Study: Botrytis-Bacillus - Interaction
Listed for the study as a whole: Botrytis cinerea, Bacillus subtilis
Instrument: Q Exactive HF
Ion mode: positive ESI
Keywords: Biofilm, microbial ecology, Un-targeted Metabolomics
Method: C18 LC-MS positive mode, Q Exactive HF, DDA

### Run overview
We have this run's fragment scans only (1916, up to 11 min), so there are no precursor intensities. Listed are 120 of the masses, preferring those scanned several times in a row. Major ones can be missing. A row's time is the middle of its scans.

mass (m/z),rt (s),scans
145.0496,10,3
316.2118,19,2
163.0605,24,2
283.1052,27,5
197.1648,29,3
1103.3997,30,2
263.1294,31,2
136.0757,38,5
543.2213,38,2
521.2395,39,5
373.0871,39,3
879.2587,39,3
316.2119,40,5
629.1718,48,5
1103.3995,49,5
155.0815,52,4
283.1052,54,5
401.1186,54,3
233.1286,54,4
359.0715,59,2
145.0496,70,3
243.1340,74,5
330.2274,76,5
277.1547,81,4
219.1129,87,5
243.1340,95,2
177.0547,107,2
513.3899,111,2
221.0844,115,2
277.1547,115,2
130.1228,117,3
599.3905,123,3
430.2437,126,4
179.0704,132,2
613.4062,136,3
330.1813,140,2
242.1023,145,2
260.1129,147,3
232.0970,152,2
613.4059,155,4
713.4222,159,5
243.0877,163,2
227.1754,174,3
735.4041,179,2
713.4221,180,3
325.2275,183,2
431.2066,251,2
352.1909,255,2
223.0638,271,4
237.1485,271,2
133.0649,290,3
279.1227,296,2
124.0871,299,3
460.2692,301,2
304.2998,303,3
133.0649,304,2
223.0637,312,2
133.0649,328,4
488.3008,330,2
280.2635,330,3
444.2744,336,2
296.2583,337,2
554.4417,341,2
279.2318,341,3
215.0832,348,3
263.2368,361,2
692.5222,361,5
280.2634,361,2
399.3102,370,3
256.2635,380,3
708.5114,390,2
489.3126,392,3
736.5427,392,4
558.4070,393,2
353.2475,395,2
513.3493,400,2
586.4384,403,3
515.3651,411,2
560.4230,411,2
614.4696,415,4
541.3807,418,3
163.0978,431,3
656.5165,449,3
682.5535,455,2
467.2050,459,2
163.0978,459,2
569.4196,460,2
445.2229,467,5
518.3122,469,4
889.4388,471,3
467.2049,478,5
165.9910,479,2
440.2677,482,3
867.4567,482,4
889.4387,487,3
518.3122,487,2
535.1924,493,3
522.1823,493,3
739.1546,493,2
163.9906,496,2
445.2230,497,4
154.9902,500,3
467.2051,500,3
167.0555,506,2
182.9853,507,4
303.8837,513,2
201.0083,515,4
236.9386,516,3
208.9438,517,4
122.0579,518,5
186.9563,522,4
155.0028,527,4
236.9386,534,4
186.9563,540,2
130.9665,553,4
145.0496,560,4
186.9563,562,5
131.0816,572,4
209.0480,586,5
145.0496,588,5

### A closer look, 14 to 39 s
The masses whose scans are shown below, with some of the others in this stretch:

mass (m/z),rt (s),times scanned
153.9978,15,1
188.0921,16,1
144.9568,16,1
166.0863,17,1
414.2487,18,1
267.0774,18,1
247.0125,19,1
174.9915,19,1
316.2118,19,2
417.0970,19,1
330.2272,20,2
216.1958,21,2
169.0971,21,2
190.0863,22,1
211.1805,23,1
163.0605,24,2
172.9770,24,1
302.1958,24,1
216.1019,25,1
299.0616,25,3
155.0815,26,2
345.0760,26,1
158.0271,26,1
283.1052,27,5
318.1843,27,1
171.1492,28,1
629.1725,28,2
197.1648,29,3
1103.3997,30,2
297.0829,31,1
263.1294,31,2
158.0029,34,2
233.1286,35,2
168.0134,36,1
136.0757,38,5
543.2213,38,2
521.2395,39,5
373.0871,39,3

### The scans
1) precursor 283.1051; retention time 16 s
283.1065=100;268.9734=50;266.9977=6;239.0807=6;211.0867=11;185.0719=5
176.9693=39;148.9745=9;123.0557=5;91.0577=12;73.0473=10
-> Composition C14H16N2NaO3+; not identified further. Another ion of the same compound would help confirm this.

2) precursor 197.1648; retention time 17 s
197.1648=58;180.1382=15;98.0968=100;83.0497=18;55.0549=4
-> Composition C11H21N2O+; not identified further.
Peak assignments:
- 197.1648 = precursor
- 180.1382 = C11H18NO+ (loss of NH3)
- 98.0968 = C6H12N+ (loss of C5H9NO)
- 83.0497 = C5H7O+ (loss of C6H14N2)
- 55.0549 = C4H7+ (loss of C7H14N2O)

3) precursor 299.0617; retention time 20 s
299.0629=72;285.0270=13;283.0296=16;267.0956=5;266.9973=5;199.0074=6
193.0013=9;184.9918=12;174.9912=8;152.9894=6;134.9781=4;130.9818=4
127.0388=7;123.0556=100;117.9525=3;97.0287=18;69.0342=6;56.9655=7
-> By mass alone: 127.0388 C6H7O3+, 97.0287 C5H5O2+.

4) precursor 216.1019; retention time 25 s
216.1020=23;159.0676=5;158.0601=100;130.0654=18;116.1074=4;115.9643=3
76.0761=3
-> C13H14NO2+; most likely C13H13NO2 as [M+H]+. No structure assigned.
Peak assignments:
- 216.1020 = precursor
- 158.0601 = C10H8NO+ (loss of C3H6O)
- 130.0654 = C9H8N+ (loss of C4H6O2)

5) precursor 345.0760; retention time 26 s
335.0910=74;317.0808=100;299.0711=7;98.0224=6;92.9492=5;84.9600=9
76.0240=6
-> Best ion formula, uncertain: C21H13O5+.
Peak assignments:
- 317.0808 = C20H13O4+ (loss of CO)
- 299.0711 = C20H11O3+ (loss of CH2O2)

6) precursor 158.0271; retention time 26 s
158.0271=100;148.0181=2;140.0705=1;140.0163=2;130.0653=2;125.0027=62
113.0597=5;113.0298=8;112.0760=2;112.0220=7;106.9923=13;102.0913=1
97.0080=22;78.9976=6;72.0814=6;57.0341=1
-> Best ion formula, uncertain: C6H8NO2S+. This spectrum alone may not be enough to confirm it.

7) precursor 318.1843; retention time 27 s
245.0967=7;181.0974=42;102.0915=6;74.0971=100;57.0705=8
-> Formula candidates: C14H28N3O3S+, score 0.58. If right, neutral C14H27N3O3S, [M+H]+. Assuming C14H28N3O3S+: fragment formulas: 245.0967 C10H17N2O3S+, 181.0974 C9H13N2O2+, 102.0915 C5H12NO+, 74.0971 C4H12N+, 57.0705 C4H9+.

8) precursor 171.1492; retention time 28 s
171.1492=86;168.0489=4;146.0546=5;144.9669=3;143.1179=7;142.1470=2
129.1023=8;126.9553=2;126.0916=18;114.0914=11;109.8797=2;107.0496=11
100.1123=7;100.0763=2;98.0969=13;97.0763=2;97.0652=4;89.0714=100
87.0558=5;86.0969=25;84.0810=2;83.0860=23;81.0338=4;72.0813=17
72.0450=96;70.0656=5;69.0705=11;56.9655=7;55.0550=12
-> C9H19N2O+; most likely C9H18N2O as [M+H]+. No structure assigned.
Chance of each structure for C9H18N2O [M+H]+:
- 0.37 3-Cyclohexyl-1,1-dimethylurea, CN(C)C(=O)NC1CCCCC1
- 0.63 none of these
Peak assignments:
- 171.1492 = precursor
- 143.1179 = C7H15N2O+ (loss of C2H4)
- 129.1023 = C6H13N2O+ (loss of C3H6)
- 126.0916 = C7H12NO+ (loss of C2H7N)
- 114.0914 = C6H12NO+ (loss of C3H7N)
- 100.1123 = C6H14N+ (loss of C3H5NO)
- 98.0969 = C6H12N+ (loss of C3H7NO)
- 97.0652 = C6H9O+ (loss of C3H10N2)
- 89.0714 = C3H9N2O+ (loss of C6H10)
- 87.0558 = C3H7N2O+ (loss of C6H12)
- 86.0969 = C5H12N+ (loss of C4H7NO)
- 83.0860 = C6H11+ (loss of C3H8N2O)
- 81.0338 = C5H5O+
- 72.0813 = C4H10N+ (loss of C5H9NO)
- 72.0450 = C3H6NO+ (loss of C6H13N)
- 70.0656 = C4H8N+ (loss of C5H11NO)
- 69.0705 = C5H9+ (loss of C4H10N2O)
- 55.0550 = C4H7+ (loss of C5H12N2O)

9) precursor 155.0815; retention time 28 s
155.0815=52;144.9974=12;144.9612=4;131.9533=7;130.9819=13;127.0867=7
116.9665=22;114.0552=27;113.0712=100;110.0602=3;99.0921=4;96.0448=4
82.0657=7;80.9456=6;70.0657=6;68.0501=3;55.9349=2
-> C7H11N2O2+; most likely C7H10N2O2 as [M+H]+. No structure assigned.
Peak assignments:
- 155.0815 = precursor
- 127.0867 = C6H11N2O+ (loss of CO)
- 114.0552 = C5H8NO2+ (loss of C2H3N)
- 113.0712 = C5H9N2O+ (loss of C2H2O)
- 82.0657 = C5H8N+ (loss of C2H3NO2)
- 70.0657 = C4H8N+ (loss of C3H3NO2)

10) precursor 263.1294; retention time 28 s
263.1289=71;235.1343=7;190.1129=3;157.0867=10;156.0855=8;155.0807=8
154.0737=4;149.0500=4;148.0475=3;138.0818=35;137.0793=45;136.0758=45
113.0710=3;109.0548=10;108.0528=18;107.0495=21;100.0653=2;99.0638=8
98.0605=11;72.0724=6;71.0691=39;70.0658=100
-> By mass alone: 157.0867 C8H13O3+, 107.0495 C7H7O+, 98.0605 C5H8NO+, 70.0658 C4H8N+.

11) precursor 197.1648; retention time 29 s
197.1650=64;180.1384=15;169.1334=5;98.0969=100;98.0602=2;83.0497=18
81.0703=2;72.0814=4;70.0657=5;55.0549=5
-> Composition C11H21N2O+; not identified further.
Peak assignments:
- 197.1650 = precursor
- 180.1384 = C11H18NO+ (loss of NH3)
- 169.1334 = C9H17N2O+ (loss of C2H4)
- 98.0969 = C6H12N+ (loss of C5H9NO)
- 83.0497 = C5H7O+ (loss of C6H14N2)
- 70.0657 = C4H8N+ (loss of C7H13NO)
- 55.0549 = C4H7+ (loss of C7H14N2O)

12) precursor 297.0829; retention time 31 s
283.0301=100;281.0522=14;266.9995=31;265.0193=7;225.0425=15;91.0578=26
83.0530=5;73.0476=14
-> Probably not a sample metabolite as such: iron adduct ion, FeC10H25O4S+.

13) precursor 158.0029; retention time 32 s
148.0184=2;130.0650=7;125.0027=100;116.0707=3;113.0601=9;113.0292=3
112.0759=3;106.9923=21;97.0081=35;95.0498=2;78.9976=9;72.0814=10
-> Unknown.

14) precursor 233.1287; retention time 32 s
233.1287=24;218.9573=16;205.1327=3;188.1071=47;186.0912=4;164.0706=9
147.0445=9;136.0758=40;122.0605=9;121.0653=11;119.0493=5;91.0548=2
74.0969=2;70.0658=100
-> Composition C13H17N2O2+; not identified further.
Peak assignments:
- 233.1287 = precursor
- 188.1071 = C12H14NO+ (loss of CH3NO)
- 164.0706 = C9H10NO2+ (loss of C4H7N)
- 147.0445 = C9H7O2+ (loss of C4H10N2)
- 136.0758 = C8H10NO+ (loss of C5H7NO)
- 122.0605 = C7H8NO+ (loss of C6H9NO)
- 121.0653 = C8H9O+ (loss of C5H8N2O)
- 119.0493 = C8H7O+ (loss of C5H10N2O)
- 70.0658 = C4H8N+ (loss of C9H9NO2)

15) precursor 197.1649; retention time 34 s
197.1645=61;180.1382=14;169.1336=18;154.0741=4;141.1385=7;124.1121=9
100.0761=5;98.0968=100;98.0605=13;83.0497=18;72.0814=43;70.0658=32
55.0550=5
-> Composition C11H21N2O+; not identified further.
Peak assignments:
- 197.1645 = precursor
- 180.1382 = C11H18NO+ (loss of NH3)
- 169.1336 = C9H17N2O+ (loss of C2H4)
- 141.1385 = C8H17N2+ (loss of C3H4O)
- 124.1121 = C8H14N+ (loss of C3H7NO)
- 100.0761 = C5H10NO+ (loss of C6H11N)
- 98.0968 = C6H12N+ (loss of C5H9NO)
- 98.0605 = C5H8NO+ (loss of C6H13N)
- 83.0497 = C5H7O+ (loss of C6H14N2)
- 72.0814 = C4H10N+ (loss of C7H11NO)
- 70.0658 = C4H8N+ (loss of C7H13NO)
- 55.0550 = C4H7+ (loss of C7H14N2O)

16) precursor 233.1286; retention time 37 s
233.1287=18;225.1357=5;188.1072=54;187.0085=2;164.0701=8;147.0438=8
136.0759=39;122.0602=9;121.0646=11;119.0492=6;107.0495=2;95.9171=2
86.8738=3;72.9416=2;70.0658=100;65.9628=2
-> Composition C13H17N2O2+; not identified further.
Peak assignments:
- 233.1287 = precursor
- 188.1072 = C12H14NO+ (loss of CH3NO)
- 164.0701 = C9H10NO2+ (loss of C4H7N)
- 147.0438 = C9H7O2+ (loss of C4H10N2)
- 136.0759 = C8H10NO+ (loss of C5H7NO)
- 122.0602 = C7H8NO+ (loss of C6H9NO)
- 121.0646 = C8H9O+ (loss of C5H8N2O)
- 119.0492 = C8H7O+ (loss of C5H10N2O)
- 70.0658 = C4H8N+ (loss of C9H9NO2)

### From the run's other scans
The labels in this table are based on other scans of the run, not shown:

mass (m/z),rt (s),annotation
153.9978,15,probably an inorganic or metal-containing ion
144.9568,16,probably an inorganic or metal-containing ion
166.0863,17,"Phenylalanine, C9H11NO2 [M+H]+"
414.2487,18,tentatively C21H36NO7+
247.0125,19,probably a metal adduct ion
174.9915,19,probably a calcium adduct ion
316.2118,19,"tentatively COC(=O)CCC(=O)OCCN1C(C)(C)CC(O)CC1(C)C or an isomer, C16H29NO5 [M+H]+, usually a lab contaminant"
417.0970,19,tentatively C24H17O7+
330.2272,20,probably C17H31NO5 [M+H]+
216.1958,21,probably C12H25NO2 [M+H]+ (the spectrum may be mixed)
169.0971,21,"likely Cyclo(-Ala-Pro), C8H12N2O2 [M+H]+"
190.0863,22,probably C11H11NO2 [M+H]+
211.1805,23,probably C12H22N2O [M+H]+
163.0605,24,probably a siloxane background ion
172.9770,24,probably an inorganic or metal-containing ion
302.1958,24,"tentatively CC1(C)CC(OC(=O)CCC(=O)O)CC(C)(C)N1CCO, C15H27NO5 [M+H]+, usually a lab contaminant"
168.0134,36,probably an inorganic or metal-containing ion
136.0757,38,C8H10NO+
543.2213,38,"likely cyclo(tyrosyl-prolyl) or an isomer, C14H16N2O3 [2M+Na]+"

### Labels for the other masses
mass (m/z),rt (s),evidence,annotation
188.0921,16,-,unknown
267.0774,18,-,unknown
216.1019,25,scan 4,probably C13H13NO2 [M+H]+
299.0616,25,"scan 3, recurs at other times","unknown (perhaps background, or a peak's tail)"
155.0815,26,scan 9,probably C7H10N2O2 [M+H]+
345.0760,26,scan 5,tentatively C21H13O5+
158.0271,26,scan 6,tentatively C6H8NO2S+
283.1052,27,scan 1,probably C14H16N2NaO3+
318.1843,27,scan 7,unknown
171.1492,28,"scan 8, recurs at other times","probably C9H18N2O [M+H]+ (perhaps background, or a peak's tail)"
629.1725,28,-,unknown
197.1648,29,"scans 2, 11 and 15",C11H21N2O+
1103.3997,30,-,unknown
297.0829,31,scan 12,probably an iron adduct ion
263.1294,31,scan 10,unknown
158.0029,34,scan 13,unknown
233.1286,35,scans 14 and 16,C13H17N2O2+
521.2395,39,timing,probably [2M+H]+ of the molecule that gives 543.2213 (likely cyclo(tyrosyl-prolyl) or an isomer)
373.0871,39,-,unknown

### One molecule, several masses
- At 38 s, 2 masses probably come from one molecule, likely cyclo(tyrosyl-prolyl) or an isomer (C14H16N2O3): 543.2213 [2M+Na]+ and 521.2395 [2M+H]+.